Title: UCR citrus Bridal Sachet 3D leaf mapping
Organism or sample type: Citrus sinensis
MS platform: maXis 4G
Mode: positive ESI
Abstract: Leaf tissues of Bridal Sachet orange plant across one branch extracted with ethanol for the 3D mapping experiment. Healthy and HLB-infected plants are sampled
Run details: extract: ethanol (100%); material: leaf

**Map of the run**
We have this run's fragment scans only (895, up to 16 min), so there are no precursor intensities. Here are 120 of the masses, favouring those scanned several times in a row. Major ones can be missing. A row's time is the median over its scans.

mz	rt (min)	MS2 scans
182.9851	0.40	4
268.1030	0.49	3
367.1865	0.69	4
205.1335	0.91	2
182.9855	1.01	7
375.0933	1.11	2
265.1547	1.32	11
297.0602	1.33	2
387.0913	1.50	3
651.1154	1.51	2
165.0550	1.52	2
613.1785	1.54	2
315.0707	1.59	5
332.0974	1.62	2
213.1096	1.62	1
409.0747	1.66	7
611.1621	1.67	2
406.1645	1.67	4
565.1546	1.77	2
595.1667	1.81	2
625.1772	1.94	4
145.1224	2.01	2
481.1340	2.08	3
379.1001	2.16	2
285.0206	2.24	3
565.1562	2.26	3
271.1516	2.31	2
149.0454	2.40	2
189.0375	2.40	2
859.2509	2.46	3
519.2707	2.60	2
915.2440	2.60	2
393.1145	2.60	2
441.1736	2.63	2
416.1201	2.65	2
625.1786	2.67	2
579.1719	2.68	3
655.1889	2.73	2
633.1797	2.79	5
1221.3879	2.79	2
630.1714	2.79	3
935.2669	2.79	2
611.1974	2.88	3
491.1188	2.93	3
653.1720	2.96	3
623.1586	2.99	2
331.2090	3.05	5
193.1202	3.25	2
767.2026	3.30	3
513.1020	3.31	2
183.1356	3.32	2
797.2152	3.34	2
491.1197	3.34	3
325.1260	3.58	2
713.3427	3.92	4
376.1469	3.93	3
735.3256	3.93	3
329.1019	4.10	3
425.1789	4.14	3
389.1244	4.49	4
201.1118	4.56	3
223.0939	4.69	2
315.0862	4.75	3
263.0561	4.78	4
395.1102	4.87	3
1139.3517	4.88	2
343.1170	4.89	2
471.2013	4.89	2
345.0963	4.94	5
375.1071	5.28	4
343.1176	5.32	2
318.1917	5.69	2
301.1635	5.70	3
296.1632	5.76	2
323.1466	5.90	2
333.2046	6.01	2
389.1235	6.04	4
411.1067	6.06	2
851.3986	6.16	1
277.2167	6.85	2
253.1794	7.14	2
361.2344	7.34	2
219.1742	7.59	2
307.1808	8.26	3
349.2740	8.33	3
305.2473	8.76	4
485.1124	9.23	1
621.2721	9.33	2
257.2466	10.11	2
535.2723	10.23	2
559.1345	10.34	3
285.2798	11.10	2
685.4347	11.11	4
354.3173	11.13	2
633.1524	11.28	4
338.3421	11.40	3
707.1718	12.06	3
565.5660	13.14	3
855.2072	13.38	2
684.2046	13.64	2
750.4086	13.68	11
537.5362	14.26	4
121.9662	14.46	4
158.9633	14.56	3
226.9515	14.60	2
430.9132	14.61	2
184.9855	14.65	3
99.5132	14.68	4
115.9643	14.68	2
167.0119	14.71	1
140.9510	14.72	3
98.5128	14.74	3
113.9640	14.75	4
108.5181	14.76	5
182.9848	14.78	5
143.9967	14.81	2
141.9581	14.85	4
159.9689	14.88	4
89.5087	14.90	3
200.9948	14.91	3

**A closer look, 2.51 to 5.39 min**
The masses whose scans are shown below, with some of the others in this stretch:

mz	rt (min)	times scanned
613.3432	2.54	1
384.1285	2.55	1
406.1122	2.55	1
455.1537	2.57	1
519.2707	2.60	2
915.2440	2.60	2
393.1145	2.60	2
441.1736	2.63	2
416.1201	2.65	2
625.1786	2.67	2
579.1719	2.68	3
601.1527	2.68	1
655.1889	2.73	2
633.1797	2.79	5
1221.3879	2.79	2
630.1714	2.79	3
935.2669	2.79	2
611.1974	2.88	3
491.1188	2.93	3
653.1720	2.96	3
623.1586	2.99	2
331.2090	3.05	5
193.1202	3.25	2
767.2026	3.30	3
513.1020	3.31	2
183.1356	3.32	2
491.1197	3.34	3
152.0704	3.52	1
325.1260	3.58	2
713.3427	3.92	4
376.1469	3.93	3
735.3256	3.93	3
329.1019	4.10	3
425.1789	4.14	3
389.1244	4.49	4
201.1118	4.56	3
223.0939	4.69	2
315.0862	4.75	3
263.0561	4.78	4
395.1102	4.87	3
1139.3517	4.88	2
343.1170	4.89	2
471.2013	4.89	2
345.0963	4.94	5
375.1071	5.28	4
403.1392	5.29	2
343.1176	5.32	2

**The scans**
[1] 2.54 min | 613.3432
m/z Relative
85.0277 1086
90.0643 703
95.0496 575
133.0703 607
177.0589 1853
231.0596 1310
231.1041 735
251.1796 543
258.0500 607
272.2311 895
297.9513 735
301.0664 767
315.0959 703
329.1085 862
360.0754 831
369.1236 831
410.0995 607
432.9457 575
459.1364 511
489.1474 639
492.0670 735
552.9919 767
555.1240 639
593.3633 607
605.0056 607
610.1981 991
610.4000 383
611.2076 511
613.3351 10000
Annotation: Best ion formula, uncertain: C26H54NaO14+. Another ion of the same compound would help confirm this.

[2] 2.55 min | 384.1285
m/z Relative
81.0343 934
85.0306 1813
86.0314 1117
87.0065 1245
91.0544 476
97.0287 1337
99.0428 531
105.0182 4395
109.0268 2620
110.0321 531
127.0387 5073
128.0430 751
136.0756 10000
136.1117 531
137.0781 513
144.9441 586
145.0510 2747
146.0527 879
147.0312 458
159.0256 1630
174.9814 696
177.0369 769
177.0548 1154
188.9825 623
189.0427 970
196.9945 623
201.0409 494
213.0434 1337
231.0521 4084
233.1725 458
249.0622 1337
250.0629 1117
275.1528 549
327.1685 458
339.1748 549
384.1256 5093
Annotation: Ion formula C17H22NO9+; adduct and structure open. Confidence 0.97.
Annotated peaks: 81.0343 = C5H5O+; 87.0065 = C3H3O3+; 91.0544 = C7H7+; 97.0287 = C5H5O2+; 99.0428 = C5H7O2+; 105.0182 = C3H5O4+; 109.0268 = C6H5O2+; 127.0387 = C6H7O3+; 136.0756 = C8H10NO+; 136.1117 = C9H14N+; 177.0548 = C10H9O3+; 384.1256 = C17H22NO9+ precursor

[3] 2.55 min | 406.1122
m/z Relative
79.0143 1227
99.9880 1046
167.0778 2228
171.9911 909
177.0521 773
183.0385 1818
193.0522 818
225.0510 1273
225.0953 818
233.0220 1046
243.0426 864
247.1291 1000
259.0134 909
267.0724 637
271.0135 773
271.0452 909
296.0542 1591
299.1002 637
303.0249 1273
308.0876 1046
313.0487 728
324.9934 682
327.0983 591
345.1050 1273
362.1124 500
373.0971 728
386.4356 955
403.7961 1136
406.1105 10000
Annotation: Ion formula C17H21NNaO9+; adduct and structure open. Another ion of the same compound would help confirm this. Confidence 0.95.
Annotated peaks: 79.0143 = C3H4NaO+; 177.0521 = C8H10NaO3+; 225.0510 = C12H10NaO3+; 225.0953 = C8H17O7+; 271.0452 = C11H11O8+; 406.1105 = C17H21NNaO9+ precursor

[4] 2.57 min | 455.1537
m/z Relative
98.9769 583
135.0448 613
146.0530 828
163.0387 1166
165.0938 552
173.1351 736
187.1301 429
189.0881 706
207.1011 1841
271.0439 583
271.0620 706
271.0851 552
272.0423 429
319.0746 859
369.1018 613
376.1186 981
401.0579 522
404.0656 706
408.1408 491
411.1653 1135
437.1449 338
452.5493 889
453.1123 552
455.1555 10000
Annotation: Losses from the precursor: H2O to 437.1449, CO2 to 411.1653.

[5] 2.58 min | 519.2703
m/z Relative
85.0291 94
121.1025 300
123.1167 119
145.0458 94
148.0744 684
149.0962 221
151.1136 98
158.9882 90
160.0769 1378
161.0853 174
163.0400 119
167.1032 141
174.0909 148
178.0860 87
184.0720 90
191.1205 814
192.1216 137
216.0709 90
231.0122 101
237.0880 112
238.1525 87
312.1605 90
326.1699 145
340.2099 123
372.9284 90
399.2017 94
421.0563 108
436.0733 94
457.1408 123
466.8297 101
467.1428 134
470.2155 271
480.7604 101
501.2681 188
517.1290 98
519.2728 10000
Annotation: Best ion formula, uncertain: C27H39N2O8+. This scan alone may not settle the call.

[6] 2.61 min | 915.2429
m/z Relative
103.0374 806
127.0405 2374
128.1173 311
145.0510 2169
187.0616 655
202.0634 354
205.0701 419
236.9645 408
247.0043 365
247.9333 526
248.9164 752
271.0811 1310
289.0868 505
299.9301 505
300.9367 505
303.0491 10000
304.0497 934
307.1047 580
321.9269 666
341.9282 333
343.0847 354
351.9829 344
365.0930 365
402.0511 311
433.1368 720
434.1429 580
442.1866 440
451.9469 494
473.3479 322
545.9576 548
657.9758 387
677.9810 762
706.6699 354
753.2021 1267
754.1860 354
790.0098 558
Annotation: Best ion formula, uncertain: C39H47O25+. Confidence 0.74.
Annotated peaks: 103.0374 = C4H7O3+; 205.0701 = C8H13O6+; 271.0811 = C12H15O7+; 289.0868 = C19H13O3+; 303.0491 = C15H11O7+

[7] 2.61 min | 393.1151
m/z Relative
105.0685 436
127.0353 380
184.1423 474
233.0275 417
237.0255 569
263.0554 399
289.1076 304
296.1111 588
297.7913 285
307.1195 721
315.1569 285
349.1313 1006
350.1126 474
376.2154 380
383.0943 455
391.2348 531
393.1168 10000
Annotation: Ion formula C17H22NaO9+; adduct and structure open. Another ion of the same compound would help confirm this.

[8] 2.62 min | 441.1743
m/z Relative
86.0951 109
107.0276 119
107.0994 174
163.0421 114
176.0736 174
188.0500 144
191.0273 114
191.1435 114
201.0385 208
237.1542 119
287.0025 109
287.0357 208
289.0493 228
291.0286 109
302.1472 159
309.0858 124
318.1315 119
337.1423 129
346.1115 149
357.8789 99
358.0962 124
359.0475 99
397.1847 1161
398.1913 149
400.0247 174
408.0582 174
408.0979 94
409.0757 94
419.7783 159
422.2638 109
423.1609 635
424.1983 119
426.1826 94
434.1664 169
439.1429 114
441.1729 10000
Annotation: Best ion formula, uncertain: C19H30NaO10+. This scan alone may not settle the call. Confidence 0.79.
Annotated peaks: 191.1435 = C13H19O+; 201.0385 = C8H9O6+; 287.0025 = C8H8NaO10+; 287.0357 = C9H12NaO9+; 289.0493 = C9H14NaO9+; 291.0286 = C8H12NaO10+; 397.1847 = C18H30NaO8+; 423.1609 = C19H28NaO9+; 441.1729 = C19H30NaO10+ precursor

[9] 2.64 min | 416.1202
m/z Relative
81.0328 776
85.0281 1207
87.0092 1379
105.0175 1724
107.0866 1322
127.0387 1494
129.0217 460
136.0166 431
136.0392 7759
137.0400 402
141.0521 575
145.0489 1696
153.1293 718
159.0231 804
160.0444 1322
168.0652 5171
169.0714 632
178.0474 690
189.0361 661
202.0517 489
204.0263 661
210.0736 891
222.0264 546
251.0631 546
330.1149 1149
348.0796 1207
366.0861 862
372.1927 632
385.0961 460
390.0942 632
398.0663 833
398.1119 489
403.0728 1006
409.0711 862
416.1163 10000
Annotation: Ion C17H22NO11+, likely [M+H]+ of C17H21NO11; structure open. Confidence 0.93.
Annotated peaks: 81.0328 = C5H5O+; 85.0281 = C4H5O2+; 105.0175 = C3H5O4+; 107.0866 = C8H11+; 127.0387 = C6H7O3+; 136.0392 = C7H6NO2+; 145.0489 = C6H9O4+; 168.0652 = C8H10NO3+; 210.0736 = C10H12NO4+; 416.1163 = C17H22NO11+ precursor

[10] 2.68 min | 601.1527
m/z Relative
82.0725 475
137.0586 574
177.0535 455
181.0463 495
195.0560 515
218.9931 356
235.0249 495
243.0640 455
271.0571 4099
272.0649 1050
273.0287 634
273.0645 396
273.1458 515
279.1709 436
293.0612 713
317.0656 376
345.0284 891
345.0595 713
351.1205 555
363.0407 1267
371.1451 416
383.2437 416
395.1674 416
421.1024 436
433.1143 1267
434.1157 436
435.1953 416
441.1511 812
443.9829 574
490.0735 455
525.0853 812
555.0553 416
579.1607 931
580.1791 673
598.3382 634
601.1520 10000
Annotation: Best ion formula, uncertain: C27H30NaO14+. Confidence 0.77.
Annotated peaks: 137.0586 = C8H9O2+; 177.0535 = C10H9O3+; 181.0463 = C7H10NaO4+; 235.0249 = C11H7O6+; 317.0656 = C16H13O7+; 433.1143 = C21H21O10+; 601.1520 = C27H30NaO14+ precursor

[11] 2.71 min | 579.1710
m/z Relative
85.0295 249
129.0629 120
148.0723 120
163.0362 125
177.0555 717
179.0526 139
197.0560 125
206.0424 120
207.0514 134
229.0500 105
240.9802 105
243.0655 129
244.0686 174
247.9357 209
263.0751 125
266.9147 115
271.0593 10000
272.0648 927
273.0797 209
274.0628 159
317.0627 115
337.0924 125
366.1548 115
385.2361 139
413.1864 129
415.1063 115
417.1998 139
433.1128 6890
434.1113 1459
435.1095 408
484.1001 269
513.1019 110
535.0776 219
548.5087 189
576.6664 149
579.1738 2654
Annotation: [M+H]+ of C27H30O14; a weak lead is Isorhoifolin, CC1OC(OCC2OC(Oc3cc(O)c4c(=O)cc(-c5ccc(O)cc5)oc4c3)C(O)C(O)C2O)C(O)C(O)C1O or something close to it. Confidence 0.66.
Annotated peaks: 177.0555 = C10H9O3+; 271.0593 = C15H11O5+; 433.1128 = C21H21O10+; 579.1738 = C27H31O14+ precursor

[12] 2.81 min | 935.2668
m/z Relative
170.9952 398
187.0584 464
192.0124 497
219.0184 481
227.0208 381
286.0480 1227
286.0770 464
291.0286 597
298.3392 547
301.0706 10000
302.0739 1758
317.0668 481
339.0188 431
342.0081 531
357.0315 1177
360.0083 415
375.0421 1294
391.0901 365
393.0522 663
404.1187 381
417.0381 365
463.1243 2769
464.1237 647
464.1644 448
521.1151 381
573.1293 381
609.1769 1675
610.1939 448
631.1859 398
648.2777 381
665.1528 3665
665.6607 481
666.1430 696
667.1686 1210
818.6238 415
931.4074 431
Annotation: Best ion formula, uncertain: C39H51O26+. Confidence 0.76.
Annotated peaks: 187.0584 = C8H11O5+; 301.0706 = C16H13O6+; 317.0668 = C16H13O7+; 339.0188 = C10H11O13+; 609.1769 = C28H33O15+

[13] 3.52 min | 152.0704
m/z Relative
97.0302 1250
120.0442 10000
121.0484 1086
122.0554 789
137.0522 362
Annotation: Ion C8H10NO2+, likely [M+H]+ of C8H9NO2; structure open. Confidence 0.97.
Structure candidates for C8H9NO2 [M+H]+, most likely first: Methyl anthranilate, COC(=O)c1ccccc1N 34%; (4-methoxycarbonylcyclohexa-2,4-dien-1-ylidene)azanide, COC(=O)C1=CCC(=N)C=C1 7%; 1-methoxy-3H-2,1-benzoxazole, CON1OCc2ccccc21 6%; none of these 53%
Annotated peaks: 120.0442 = C7H6NO+

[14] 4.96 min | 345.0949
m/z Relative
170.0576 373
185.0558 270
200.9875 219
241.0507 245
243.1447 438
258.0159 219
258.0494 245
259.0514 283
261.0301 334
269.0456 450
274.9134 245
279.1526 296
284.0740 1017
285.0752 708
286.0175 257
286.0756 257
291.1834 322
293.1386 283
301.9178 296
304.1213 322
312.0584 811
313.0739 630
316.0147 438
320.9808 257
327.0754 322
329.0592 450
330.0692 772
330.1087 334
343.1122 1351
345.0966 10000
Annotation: Ion formula C18H17O7+; adduct and structure open. This scan alone may not settle the call.

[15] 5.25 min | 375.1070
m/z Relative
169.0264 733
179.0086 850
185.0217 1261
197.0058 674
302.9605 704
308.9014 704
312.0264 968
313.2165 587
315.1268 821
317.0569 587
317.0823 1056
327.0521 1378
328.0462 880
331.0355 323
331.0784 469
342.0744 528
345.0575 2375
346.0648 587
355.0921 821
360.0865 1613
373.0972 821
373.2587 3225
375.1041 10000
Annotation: Ion C19H19O8+, likely [M+H]+ of C19H18O8; structure open.

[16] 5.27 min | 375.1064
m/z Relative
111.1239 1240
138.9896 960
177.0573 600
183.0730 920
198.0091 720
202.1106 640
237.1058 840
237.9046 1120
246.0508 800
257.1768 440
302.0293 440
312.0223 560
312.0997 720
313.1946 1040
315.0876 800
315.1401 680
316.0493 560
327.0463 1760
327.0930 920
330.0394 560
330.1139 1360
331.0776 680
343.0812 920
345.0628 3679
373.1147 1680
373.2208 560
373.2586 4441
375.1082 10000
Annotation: Best ion formula, uncertain: C19H19O8+.

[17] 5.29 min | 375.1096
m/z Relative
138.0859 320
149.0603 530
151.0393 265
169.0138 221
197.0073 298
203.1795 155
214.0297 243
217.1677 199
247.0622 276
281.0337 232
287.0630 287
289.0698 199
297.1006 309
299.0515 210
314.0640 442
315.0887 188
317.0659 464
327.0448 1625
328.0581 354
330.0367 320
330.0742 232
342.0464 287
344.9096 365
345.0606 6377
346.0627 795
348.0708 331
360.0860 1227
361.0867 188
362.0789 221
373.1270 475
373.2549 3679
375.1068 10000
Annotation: [M+H]+ of C19H18O8; a weak lead is skullcapflavone II, COc1cccc(O)c1-c1cc(=O)c2c(O)c(OC)c(OC)c(OC)c2o1 or something close to it. Confidence 0.61. Class: Flavonoids.
Structure candidates for C19H18O8 [M+H]+, most likely first: skullcapflavone II, COc1cccc(O)c1-c1cc(=O)c2c(O)c(OC)c(OC)c(OC)c2o1 21%; COc1ccc(O)cc1-c1cc(=O)c2c(O)c(OC)c(OC)c(OC)c2o1 8%; 8-Methoxycirsilineol, COc1cc(-c2cc(=O)c3c(O)c(OC)c(OC)c(OC)c3o2)ccc1O 4%; Gardenin D, COc1ccc(-c2cc(=O)c3c(O)c(OC)c(OC)c(OC)c3o2)cc1O 3%; none of these 64%
Annotated peaks: 149.0603 = C9H9O2+; 151.0393 = C8H7O3+; 197.0073 = C8H5O6+; 317.0659 = C16H13O7+; 345.0606 = C17H13O8+; 375.1068 = C19H19O8+ precursor

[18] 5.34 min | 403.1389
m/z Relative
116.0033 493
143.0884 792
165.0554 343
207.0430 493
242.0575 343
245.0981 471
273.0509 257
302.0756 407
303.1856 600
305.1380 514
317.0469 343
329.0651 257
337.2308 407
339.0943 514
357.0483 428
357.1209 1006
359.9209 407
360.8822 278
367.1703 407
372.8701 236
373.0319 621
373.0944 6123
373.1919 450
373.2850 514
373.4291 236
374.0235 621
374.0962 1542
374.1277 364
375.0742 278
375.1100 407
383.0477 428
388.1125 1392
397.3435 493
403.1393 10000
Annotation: Ion C21H23O8+, likely [M+H]+ of C21H22O8; structure open.

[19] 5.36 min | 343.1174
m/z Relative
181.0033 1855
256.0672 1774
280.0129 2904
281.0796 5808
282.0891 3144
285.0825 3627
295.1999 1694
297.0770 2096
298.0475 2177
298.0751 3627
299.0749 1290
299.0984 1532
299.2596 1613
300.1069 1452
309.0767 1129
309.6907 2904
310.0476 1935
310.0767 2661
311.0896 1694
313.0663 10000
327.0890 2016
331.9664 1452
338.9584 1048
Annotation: Losses from the precursor: CH4O to 311.0896, C2H6O to 297.0770.

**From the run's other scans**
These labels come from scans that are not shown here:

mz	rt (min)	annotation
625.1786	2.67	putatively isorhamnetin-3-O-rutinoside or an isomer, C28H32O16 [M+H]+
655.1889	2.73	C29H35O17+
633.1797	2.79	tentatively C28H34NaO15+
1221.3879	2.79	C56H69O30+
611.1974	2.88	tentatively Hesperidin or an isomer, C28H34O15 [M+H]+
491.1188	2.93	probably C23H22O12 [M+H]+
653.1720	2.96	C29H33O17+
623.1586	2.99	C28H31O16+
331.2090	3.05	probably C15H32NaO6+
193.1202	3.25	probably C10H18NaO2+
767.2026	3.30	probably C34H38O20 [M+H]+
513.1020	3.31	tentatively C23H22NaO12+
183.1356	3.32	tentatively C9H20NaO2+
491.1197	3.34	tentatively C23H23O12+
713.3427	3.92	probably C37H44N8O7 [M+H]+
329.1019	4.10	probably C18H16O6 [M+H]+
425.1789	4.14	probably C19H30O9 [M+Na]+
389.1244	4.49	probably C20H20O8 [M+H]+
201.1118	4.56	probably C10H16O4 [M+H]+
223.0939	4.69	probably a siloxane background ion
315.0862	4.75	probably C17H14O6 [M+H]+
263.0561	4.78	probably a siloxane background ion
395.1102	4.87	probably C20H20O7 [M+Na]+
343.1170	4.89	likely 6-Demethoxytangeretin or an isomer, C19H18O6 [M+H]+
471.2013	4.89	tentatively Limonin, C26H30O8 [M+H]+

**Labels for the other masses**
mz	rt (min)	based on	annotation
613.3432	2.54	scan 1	tentatively C26H54NaO14+
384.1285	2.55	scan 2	C17H22NO9+
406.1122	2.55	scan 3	probably C17H21NNaO9+
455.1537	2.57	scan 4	unlabelled
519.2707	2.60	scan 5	tentatively C27H39N2O8+
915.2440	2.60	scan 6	tentatively C39H47O25+
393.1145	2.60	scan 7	probably C17H22NaO9+
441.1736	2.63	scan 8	tentatively C19H30NaO10+
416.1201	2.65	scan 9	probably C17H21NO11 [M+H]+
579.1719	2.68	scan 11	tentatively Isorhoifolin or an isomer, C27H30O14 [M+H]+
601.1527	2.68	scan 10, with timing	probably [M+Na]+ of the molecule that gives 579.1719 (tentatively Isorhoifolin or an isomer)
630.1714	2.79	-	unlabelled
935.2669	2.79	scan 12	tentatively C39H51O26+
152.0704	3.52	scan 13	probably C8H9NO2 [M+H]+
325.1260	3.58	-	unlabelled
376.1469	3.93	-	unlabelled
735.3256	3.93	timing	probably [M+Na]+ of the molecule that gives 713.3427 (C37H44N8O7)
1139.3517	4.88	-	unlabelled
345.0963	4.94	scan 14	probably C18H17O7+
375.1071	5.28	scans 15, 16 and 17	tentatively skullcapflavone II or an isomer, C19H18O8 [M+H]+
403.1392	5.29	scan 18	probably C21H22O8 [M+H]+
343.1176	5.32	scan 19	unlabelled

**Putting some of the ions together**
- At 2.68 min, 2 masses probably come from one molecule, tentatively Isorhoifolin or an isomer (C27H30O14): 579.1719 [M+H]+ and 601.1527 [M+Na]+.
- At 3.92 min, 2 masses probably come from one molecule, C37H44N8O7: 713.3427 [M+H]+ and 735.3256 [M+Na]+.